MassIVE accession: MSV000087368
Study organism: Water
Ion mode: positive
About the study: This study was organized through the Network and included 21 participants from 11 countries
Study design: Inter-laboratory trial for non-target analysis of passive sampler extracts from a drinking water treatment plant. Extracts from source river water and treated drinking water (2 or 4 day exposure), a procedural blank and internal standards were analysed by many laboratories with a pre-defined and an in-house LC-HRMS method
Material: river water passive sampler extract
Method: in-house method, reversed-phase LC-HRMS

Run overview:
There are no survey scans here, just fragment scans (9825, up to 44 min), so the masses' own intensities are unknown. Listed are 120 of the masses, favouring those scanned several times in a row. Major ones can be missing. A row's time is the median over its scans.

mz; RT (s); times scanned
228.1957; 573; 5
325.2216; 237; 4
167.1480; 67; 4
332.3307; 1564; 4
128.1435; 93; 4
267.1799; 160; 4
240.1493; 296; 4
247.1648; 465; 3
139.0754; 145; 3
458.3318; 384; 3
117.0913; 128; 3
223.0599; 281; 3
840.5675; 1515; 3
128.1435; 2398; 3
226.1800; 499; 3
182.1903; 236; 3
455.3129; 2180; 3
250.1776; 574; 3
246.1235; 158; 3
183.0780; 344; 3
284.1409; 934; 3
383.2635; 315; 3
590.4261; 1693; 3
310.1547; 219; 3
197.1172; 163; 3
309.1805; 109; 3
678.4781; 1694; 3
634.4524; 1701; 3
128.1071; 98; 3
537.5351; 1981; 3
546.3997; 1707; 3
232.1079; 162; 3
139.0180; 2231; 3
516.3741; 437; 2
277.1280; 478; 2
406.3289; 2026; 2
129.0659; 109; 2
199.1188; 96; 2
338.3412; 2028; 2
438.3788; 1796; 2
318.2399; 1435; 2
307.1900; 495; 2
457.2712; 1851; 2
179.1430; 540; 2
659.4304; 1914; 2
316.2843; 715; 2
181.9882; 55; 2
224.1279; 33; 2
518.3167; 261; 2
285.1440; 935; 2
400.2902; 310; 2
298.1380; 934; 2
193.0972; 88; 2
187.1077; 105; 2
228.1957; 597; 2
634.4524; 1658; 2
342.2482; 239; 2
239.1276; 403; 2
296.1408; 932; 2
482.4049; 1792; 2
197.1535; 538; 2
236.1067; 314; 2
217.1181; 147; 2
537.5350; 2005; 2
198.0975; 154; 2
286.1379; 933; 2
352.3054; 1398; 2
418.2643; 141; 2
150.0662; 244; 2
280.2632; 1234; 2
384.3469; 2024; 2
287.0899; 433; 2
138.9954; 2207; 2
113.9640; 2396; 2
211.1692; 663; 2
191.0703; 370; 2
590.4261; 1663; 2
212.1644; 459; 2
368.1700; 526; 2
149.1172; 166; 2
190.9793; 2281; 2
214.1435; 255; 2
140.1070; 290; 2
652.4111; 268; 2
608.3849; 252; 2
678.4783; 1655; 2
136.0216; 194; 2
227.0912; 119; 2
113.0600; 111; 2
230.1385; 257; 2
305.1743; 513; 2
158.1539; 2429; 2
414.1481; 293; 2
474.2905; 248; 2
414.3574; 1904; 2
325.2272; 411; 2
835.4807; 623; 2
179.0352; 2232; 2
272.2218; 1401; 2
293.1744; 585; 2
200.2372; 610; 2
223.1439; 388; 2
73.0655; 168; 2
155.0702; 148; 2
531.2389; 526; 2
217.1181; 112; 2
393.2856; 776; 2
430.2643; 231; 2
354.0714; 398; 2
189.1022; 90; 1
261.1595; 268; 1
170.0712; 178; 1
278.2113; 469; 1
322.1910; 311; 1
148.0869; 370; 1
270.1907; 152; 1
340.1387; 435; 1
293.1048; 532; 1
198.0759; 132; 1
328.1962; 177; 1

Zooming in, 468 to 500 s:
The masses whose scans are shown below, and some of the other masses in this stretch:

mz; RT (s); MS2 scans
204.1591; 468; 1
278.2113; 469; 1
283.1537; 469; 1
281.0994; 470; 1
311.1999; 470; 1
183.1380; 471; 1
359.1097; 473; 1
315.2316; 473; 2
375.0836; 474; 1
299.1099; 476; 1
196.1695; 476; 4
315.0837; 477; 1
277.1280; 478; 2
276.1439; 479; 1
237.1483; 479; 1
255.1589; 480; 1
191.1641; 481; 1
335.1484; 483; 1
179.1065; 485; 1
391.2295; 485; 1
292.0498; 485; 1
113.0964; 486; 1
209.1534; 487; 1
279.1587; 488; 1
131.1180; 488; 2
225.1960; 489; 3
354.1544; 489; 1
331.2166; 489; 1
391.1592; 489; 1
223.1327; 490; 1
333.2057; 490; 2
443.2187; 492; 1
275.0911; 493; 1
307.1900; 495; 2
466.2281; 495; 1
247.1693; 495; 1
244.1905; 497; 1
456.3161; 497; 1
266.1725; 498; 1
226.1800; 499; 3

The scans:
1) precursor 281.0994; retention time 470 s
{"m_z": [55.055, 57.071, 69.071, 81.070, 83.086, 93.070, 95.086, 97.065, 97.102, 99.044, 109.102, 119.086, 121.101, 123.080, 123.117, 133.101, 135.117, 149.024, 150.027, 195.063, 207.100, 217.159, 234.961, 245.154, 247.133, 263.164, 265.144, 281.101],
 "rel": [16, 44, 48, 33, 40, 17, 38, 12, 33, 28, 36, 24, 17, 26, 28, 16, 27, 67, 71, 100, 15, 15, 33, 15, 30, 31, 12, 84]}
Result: Likely formula C12H18O6 ([M+Na]+, ion C12H18NaO6+). Confidence 0.92.
Fragment ions: 281.101: precursor; 195.063: C8H12NaO4+ loss of C4H6O2; 149.024: C8H5O3+; 135.117: C10H15+; 133.101: C10H13+; 123.117: C9H15+; 123.080: C8H11O+; 121.101: C9H13+; 119.086: C9H11+; 109.102: C8H13+; 99.044: C5H7O2+; 97.102: C7H13+; 97.065: C6H9O+; 95.086: C7H11+; 93.070: C7H9+; 83.086: C6H11+; 81.070: C6H9+; 69.071: C5H9+; 57.071: C4H9+; 55.055: C4H7+

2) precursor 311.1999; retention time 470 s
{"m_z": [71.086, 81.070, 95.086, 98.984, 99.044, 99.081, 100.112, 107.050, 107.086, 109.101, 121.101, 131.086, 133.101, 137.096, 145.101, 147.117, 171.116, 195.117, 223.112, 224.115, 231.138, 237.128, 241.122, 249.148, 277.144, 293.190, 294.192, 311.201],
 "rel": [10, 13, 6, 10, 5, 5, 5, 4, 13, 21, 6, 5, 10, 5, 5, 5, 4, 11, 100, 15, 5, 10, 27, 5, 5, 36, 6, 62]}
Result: Ion formula C21H27O2+; adduct and structure open. Confidence 1.00.
Fragment ions: 311.201: precursor; 293.190: C21H25O+ loss of H2O; 241.122: C16H17O2+ loss of C5H10; 237.128: C17H17O+ loss of C4H10O; 231.138: C15H19O2+ loss of C6H8; 223.112: C16H15O+ loss of C5H12O; 195.117: C15H15+; 171.116: C13H15+; 147.117: C11H15+; 145.101: C11H13+; 137.096: C9H13O+; 133.101: C10H13+; 131.086: C10H11+; 121.101: C9H13+; 109.101: C8H13+; 107.086: C8H11+; 107.050: C7H7O+; 99.081: C6H11O+; 99.044: C5H7O2+; 95.086: C7H11+; 81.070: C6H9+; 71.086: C5H11+

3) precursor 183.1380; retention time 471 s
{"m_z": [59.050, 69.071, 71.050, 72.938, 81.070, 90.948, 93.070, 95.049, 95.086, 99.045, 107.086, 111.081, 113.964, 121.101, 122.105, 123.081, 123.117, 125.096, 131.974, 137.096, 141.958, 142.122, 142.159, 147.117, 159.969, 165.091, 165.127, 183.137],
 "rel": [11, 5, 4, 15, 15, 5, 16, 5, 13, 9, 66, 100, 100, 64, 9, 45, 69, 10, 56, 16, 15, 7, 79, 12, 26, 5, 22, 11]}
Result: Likely formula C11H18O2 ([M+H]+, ion C11H19O2+). Confidence 0.95.
Fragment ions: 183.137: precursor; 165.127: C11H17O+ loss of H2O; 147.117: C11H15+ loss of 2 H2O; 137.096: C9H13O+ loss of C2H6O; 125.096: C8H13O+ loss of C3H6O; 123.117: C9H15+ loss of C2H4O2; 123.081: C8H11O+ loss of C3H8O; 121.101: C9H13+ loss of C2H6O2; 111.081: C7H11O+ loss of C4H8O; 107.086: C8H11+ loss of C3H8O2; 99.045: C5H7O2+ loss of C6H12; 95.086: C7H11+ loss of C4H8O2; 95.049: C6H7O+ loss of C5H12O; 93.070: C7H9+ loss of C4H10O2; 81.070: C6H9+; 71.050: C4H7O+; 69.071: C5H9+; 59.050: C3H7O+

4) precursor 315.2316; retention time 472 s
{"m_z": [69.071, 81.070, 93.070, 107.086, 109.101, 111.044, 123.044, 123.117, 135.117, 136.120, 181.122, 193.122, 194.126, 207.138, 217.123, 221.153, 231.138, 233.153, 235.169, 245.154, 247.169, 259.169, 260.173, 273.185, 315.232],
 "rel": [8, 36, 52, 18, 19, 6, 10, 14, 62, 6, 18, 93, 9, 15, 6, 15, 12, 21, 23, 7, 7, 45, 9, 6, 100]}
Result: Likely formula C21H30O2 ([M+H]+, ion C21H31O2+). Confidence 0.95.
Chance of each structure for C21H30O2 [M+H]+: 0.21 delta9-Tetrahydrocannabinol, CCCCCc1cc(O)c2c(c1)OC(C)(C)C1CCC(C)=CC21; 0.19 Cannabidiol, C=C(C)C1CCC(C)=CC1c1c(O)cc(CCCCC)cc1O; 0.04 Isotetrahydrocannabinol, C=C(C)C1CCC2(C)CC1c1c(O)cc(CCCCC)cc1O2; 0.04 C=C(C)C1CCC=C(C)C1c1c(O)cc(CCCCC)cc1O; 0.04 CC=CC1CCC(C)=CC1c1c(O)cc(CCCCC)cc1O; 0.48 other
Fragment ions: 315.232: precursor; 273.185: C18H25O2+ loss of C3H6; 259.169: C17H23O2+ loss of C4H8; 247.169: C16H23O2+ loss of C5H8; 245.154: C16H21O2+ loss of C5H10; 235.169: C15H23O2+ loss of C6H8; 233.153: C15H21O2+ loss of C6H10; 231.138: C15H19O2+ loss of C6H12; 221.153: C14H21O2+ loss of C7H10; 217.123: C14H17O2+ loss of C7H14; 207.138: C13H19O2+; 193.122: C12H17O2+; 181.122: C11H17O2+; 135.117: C10H15+; 123.117: C9H15+; 123.044: C7H7O2+; 111.044: C6H7O2+; 109.101: C8H13+; 107.086: C8H11+; 93.070: C7H9+; 81.070: C6H9+; 69.071: C5H9+

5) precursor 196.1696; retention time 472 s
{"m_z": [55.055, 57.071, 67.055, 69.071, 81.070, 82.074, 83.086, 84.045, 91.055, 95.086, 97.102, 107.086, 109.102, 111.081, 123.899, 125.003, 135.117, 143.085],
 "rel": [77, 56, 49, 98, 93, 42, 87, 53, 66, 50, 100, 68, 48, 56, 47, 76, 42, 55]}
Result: Ion formula C12H22NO+; adduct and structure open. Confidence 0.97.
Chance of each structure for C12H21NO [M+H]+: 0.18 undecanoyl cyanide, CCCCCCCCCCC(=O)C#N; 0.03 CCCCCCCCC=CCN=C=O (in silico); 0.79 other
Fragment ions: 135.117: C10H15+ loss of C2H7NO; 111.081: C7H11O+ loss of C5H11N; 109.102: C8H13+ loss of C4H9NO; 107.086: C8H11+ loss of C4H11NO; 97.102: C7H13+ loss of C5H9NO; 95.086: C7H11+; 91.055: C7H7+; 84.045: C4H6NO+; 83.086: C6H11+; 81.070: C6H9+; 69.071: C5H9+; 67.055: C5H7+; 57.071: C4H9+; 55.055: C4H7+

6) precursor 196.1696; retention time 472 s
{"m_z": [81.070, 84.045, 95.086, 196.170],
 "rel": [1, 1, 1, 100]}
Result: Ion formula C12H22NO+; adduct and structure open. Confidence 1.00.
Fragment ions: 196.170: precursor; 95.086: C7H11+; 84.045: C4H6NO+; 81.070: C6H9+

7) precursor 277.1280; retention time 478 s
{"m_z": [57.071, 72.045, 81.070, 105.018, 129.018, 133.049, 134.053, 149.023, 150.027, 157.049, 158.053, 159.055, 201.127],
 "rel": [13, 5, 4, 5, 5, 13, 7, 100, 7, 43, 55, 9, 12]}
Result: Likely formula C12H20O7 ([M+H]+, ion C12H21O7+). Confidence 0.97. Likely class: Carboxylic acids and derivatives.
Chance of each structure for C12H20O7 [M+H]+: 0.10 Triethyl citrate, CCOC(=O)CC(O)(CC(=O)OCC)C(=O)OCC; 0.90 other
Fragment ions: 157.049: C7H9O4+; 149.023: C8H5O3+; 133.049: C5H9O4+; 129.018: C5H5O4+; 105.018: C3H5O4+; 81.070: C6H9+; 57.071: C4H9+

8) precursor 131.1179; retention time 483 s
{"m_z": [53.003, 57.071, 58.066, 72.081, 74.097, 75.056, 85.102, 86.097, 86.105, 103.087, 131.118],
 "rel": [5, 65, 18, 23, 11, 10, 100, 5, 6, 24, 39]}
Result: Likely formula C6H14N2O ([M+H]+, ion C6H15N2O+). Confidence 0.93.
Chance of each structure for C6H14N2O [M+H]+: 0.31 N-butyl-N-ethylnitrous amide, CCCCN(CC)N=O; 0.69 other
Fragment ions: 131.118: precursor; 103.087: C4H11N2O+ loss of C2H4; 86.097: C5H12N+ loss of CH3NO; 75.056: C2H7N2O+ loss of C4H8; 74.097: C4H12N+ loss of C2H3NO; 72.081: C4H10N+ loss of C2H5NO; 58.066: C3H8N+ loss of C3H7NO; 57.071: C4H9+ loss of C2H6N2O; 53.003: C3HO+

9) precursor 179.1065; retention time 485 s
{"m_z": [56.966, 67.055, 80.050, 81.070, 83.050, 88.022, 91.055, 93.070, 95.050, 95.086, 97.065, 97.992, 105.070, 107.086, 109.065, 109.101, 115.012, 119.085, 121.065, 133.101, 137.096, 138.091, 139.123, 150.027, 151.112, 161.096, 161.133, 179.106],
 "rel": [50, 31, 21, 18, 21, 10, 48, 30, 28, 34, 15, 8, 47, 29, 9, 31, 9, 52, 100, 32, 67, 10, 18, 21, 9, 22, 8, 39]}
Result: Ion formula C11H15O2+; adduct and structure open. Confidence 1.00.
Fragment ions: 179.106: precursor; 161.096: C11H13O+ loss of H2O; 151.112: C10H15O+ loss of CO; 137.096: C9H13O+ loss of C2H2O; 133.101: C10H13+ loss of CH2O2; 121.065: C8H9O+ loss of C3H6O; 119.085: C9H11+ loss of C2H4O2; 109.101: C8H13+ loss of C3H2O2; 109.065: C7H9O+ loss of C4H6O; 107.086: C8H11+ loss of C3H4O2; 105.070: C8H9+ loss of C3H6O2; 97.065: C6H9O+ loss of C5H6O; 95.086: C7H11+ loss of C4H4O2; 95.050: C6H7O+ loss of C5H8O; 93.070: C7H9+ loss of C4H6O2; 91.055: C7H7+ loss of C4H8O2; 83.050: C5H7O+ loss of C6H8O; 81.070: C6H9+ loss of C5H6O2; 67.055: C5H7+

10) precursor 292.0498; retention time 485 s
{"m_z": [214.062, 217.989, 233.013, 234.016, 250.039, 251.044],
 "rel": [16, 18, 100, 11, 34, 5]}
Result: Likely formula C12H15Cl2NO3 ([M+H]+, ion C12H16Cl2NO3+). Confidence 0.76.
Fragment ions: 250.039: C10H14Cl2NO2+ loss of C2H2O; 233.013: C10H11Cl2O2+ loss of C2H5NO; 217.989: C9H8Cl2O2+•; 214.062: C10H13ClNO2+ loss of C2H3ClO

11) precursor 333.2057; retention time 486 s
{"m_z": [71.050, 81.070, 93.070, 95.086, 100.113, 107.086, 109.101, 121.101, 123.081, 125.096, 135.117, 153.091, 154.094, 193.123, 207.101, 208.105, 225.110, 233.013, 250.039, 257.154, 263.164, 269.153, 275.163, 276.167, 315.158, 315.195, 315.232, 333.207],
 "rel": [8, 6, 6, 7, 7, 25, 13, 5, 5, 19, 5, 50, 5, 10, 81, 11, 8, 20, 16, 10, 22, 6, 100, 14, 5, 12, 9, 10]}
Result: Tentatively Cannabichromanon, CCCCCc1cc(O)c2c(c1)OC(C)(C)C(CCC(C)=O)C2=O or a related isomer (C20H28O4, [M+H]+). Confidence 0.52. Likely class: Benzopyrans.
Chance of each structure for C20H28O4 [M+H]+: 0.46 Cannabichromanon, CCCCCc1cc(O)c2c(c1)OC(C)(C)C(CCC(C)=O)C2=O; 0.54 other
Fragment ions: 333.207: precursor; 315.195: C20H27O3+ loss of H2O; 275.163: C17H23O3+ loss of C3H6O; 263.164: C16H23O3+ loss of C4H6O; 257.154: C17H21O2+ loss of C3H8O2; 207.101: C12H15O3+; 193.123: C12H17O2+; 153.091: C9H13O2+; 135.117: C10H15+; 125.096: C8H13O+; 123.081: C8H11O+; 121.101: C9H13+; 109.101: C8H13+; 107.086: C8H11+; 95.086: C7H11+; 93.070: C7H9+; 81.070: C6H9+; 71.050: C4H7O+

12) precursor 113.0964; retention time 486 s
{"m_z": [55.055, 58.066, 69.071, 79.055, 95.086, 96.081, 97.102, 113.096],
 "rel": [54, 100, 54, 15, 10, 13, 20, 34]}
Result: Likely formula C7H12O ([M+H]+, ion C7H13O+). Confidence 0.84.
Chance of each structure for C7H12O [M+H]+: 0.09 5-Methyl-5-hexen-2-one, C=C(C)CCC(C)=O; 0.08 3-methylcyclohexanone, CC1CCCC(=O)C1; 0.07 5-Hepten-2-one, CC=CCCC(C)=O; 0.05 5-methylhex-4-enal, CC(C)=CCCC=O; 0.03 6-heptenal, C=CCCCCC=O; 0.68 other
Fragment ions: 113.096: precursor; 95.086: C7H11+ loss of H2O; 79.055: C6H7+; 69.071: C5H9+ loss of C2H4O; 55.055: C4H7+ loss of C3H6O

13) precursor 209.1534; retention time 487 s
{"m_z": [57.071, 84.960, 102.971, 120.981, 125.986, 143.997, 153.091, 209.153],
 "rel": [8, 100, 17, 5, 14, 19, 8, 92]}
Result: Ion formula C13H21O2+; adduct and structure open. This ion alone may not settle the call. Some main peaks are unassigned, so the spectrum may be mixed.

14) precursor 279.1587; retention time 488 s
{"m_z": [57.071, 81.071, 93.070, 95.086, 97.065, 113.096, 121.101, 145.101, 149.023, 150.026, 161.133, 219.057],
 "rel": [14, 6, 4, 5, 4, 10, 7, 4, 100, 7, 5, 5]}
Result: Likely formula C16H22O4 ([M+H]+, ion C16H23O4+). Confidence 1.00. Likely class: Benzene and substituted derivatives.
Fragment ions: 161.133: C12H17+; 149.023: C8H5O3+; 145.101: C11H13+; 121.101: C9H13+; 113.096: C7H13O+; 97.065: C6H9O+; 95.086: C7H11+; 93.070: C7H9+; 81.071: C6H9+; 57.071: C4H9+

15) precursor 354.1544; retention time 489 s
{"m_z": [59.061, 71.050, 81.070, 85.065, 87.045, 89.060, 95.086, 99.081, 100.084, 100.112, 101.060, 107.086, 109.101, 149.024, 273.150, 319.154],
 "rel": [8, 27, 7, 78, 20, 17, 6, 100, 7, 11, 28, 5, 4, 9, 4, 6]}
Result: Likely formula C17H20O7 ([M+NH4]+, ion C17H24NO7+). Confidence 0.79.
Fragment ions: 149.024: C8H5O3+; 109.101: C8H13+; 107.086: C8H11+; 101.060: C5H9O2+; 99.081: C6H11O+; 95.086: C7H11+; 89.060: C4H9O2+; 87.045: C4H7O2+; 85.065: C5H9O+; 81.070: C6H9+; 71.050: C4H7O+

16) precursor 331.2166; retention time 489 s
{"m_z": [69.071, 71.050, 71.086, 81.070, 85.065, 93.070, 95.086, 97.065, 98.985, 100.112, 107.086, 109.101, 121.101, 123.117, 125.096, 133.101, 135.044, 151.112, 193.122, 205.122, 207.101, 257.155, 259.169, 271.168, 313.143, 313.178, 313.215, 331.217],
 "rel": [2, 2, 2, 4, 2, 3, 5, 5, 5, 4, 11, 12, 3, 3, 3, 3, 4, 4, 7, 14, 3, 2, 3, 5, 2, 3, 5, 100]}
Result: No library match. No confident formula. Fragments with one fitting formula: 151.112 C10H15O+, 133.101 C10H13+, 125.096 C8H13O+, 121.101 C9H13+, 109.101 C8H13+, 107.086 C8H11+, 100.112 C6H14N+, 97.065 C6H9O+, 95.086 C7H11+, 93.070 C7H9+.

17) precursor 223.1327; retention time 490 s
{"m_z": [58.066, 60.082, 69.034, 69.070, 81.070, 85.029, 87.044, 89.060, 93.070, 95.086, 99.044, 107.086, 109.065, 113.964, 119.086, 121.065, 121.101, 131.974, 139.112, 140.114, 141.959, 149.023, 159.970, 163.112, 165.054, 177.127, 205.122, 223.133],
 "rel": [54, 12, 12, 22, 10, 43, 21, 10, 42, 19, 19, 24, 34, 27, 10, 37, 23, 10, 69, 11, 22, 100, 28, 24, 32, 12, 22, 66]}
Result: Ion formula C13H19O3+; adduct and structure open. Confidence 0.98.
Fragment ions: 223.133: precursor; 205.122: C13H17O2+ loss of H2O; 177.127: C12H17O+ loss of CH2O2; 165.054: C9H9O3+ loss of C4H10; 163.112: C11H15O+ loss of C2H4O2; 139.112: C9H15O+ loss of C4H4O2; 121.101: C9H13+; 121.065: C8H9O+; 119.086: C9H11+; 109.065: C7H9O+; 107.086: C8H11+; 99.044: C5H7O2+; 95.086: C7H11+; 93.070: C7H9+; 87.044: C4H7O2+; 85.029: C4H5O2+; 81.070: C6H9+; 69.070: C5H9+; 69.034: C4H5O+

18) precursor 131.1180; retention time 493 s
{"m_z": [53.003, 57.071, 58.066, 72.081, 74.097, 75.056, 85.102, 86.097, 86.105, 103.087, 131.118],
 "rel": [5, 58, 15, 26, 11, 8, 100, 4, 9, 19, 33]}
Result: Likely formula C6H14N2O ([M+H]+, ion C6H15N2O+). Confidence 0.93.
Chance of each structure for C6H14N2O [M+H]+: 0.31 N-butyl-N-ethylnitrous amide, CCCCN(CC)N=O; 0.69 other
Fragment ions: 131.118: precursor; 103.087: C4H11N2O+ loss of C2H4; 86.097: C5H12N+ loss of CH3NO; 75.056: C2H7N2O+ loss of C4H8; 74.097: C4H12N+ loss of C2H3NO; 72.081: C4H10N+ loss of C2H5NO; 58.066: C3H8N+ loss of C3H7NO; 57.071: C4H9+ loss of C2H6N2O; 53.003: C3HO+

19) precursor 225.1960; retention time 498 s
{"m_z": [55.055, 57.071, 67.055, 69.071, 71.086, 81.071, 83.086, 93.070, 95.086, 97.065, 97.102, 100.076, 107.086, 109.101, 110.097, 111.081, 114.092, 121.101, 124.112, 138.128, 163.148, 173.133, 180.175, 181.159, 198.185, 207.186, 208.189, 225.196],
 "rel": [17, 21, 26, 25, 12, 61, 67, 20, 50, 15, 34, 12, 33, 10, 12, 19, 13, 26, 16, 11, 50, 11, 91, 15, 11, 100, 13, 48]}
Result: Likely formula C13H24N2O ([M+H]+, ion C13H25N2O+). Confidence 0.78.
Fragment ions: 225.196: precursor; 207.186: C13H23N2+ loss of H2O; 198.185: C12H24NO+ loss of HCN; 181.159: C12H21O+ loss of CH4N2; 180.175: C12H22N+ loss of CH3NO; 163.148: C12H19+ loss of CH6N2O; 138.128: C9H16N+ loss of C4H9NO; 124.112: C8H14N+; 121.101: C9H13+; 114.092: C6H12NO+; 111.081: C7H11O+; 110.097: C7H12N+; 109.101: C8H13+; 107.086: C8H11+; 100.076: C5H10NO+; 97.102: C7H13+; 97.065: C6H9O+; 95.086: C7H11+; 93.070: C7H9+; 83.086: C6H11+; 81.071: C6H9+; 71.086: C5H11+; 69.071: C5H9+; 67.055: C5H7+; 57.071: C4H9+; 55.055: C4H7+

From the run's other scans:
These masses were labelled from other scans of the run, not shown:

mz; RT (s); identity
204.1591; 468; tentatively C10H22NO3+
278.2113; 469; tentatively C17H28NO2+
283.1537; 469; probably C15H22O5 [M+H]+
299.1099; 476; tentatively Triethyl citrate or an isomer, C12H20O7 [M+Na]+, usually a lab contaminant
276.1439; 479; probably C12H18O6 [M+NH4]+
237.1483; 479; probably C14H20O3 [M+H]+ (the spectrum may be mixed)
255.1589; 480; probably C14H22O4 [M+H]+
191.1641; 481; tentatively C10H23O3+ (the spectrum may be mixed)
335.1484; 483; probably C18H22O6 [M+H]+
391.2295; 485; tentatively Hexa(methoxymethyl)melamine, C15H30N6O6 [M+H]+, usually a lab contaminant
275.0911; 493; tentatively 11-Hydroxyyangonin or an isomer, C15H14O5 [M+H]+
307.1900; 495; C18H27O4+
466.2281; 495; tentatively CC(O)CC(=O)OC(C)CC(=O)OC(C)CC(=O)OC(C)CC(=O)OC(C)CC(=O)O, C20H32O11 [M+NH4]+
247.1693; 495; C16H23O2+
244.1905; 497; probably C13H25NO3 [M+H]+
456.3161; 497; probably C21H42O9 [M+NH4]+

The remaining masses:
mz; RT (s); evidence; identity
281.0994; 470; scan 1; probably C12H18O6 [M+Na]+
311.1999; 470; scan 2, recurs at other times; C21H27O2+ (perhaps background, or a peak's tail)
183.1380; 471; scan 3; probably C11H18O2 [M+H]+
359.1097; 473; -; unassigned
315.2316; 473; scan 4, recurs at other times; probably C21H30O2 [M+H]+ (perhaps background, or a peak's tail)
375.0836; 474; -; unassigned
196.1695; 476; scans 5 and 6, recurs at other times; C12H22NO+ (perhaps background, or a peak's tail)
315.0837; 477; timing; probably [M+K]+ of the molecule that gives 299.1099 (tentatively Triethyl citrate or an isomer), usually a lab contaminant
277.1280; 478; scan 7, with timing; probably [M+H]+ of the molecule that gives 299.1099 (tentatively Triethyl citrate or an isomer), usually a lab contaminant
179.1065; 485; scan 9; C11H15O2+
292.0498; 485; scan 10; probably C12H15Cl2NO3 [M+H]+
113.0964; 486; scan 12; probably C7H12O [M+H]+
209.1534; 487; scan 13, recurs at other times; probably C13H21O2+ (the spectrum may be mixed) (perhaps background, or a peak's tail)
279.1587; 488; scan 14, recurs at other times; probably C16H22O4 [M+H]+ (perhaps background, or a peak's tail)
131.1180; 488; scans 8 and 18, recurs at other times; probably C6H14N2O [M+H]+ (perhaps background, or a peak's tail)
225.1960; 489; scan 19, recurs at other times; probably C13H24N2O [M+H]+ (perhaps background, or a peak's tail)
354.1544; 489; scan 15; probably C17H20O7 [M+NH4]+
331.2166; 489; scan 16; unassigned
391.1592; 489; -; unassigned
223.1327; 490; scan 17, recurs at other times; C13H19O3+ (perhaps background, or a peak's tail)
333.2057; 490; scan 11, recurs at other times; tentatively Cannabichromanon or an isomer, C20H28O4 [M+H]+ (perhaps background, or a peak's tail)
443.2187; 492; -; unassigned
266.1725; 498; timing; probably [M+Na]+ of the molecule that gives 244.1905 (C13H25NO3)
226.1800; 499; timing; probably [M+H-H2O]+ of the molecule that gives 244.1905 (C13H25NO3)

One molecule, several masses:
- At 476 s, 3 masses probably come from one molecule, tentatively Triethyl citrate or an isomer (C12H20O7), usually a lab contaminant: 299.1099 [M+Na]+, 277.1280 [M+H]+ and 315.0837 [M+K]+.
- At 497 s, 3 masses probably come from one molecule, C13H25NO3: 244.1905 [M+H]+, 266.1725 [M+Na]+ and 226.1800 [M+H-H2O]+.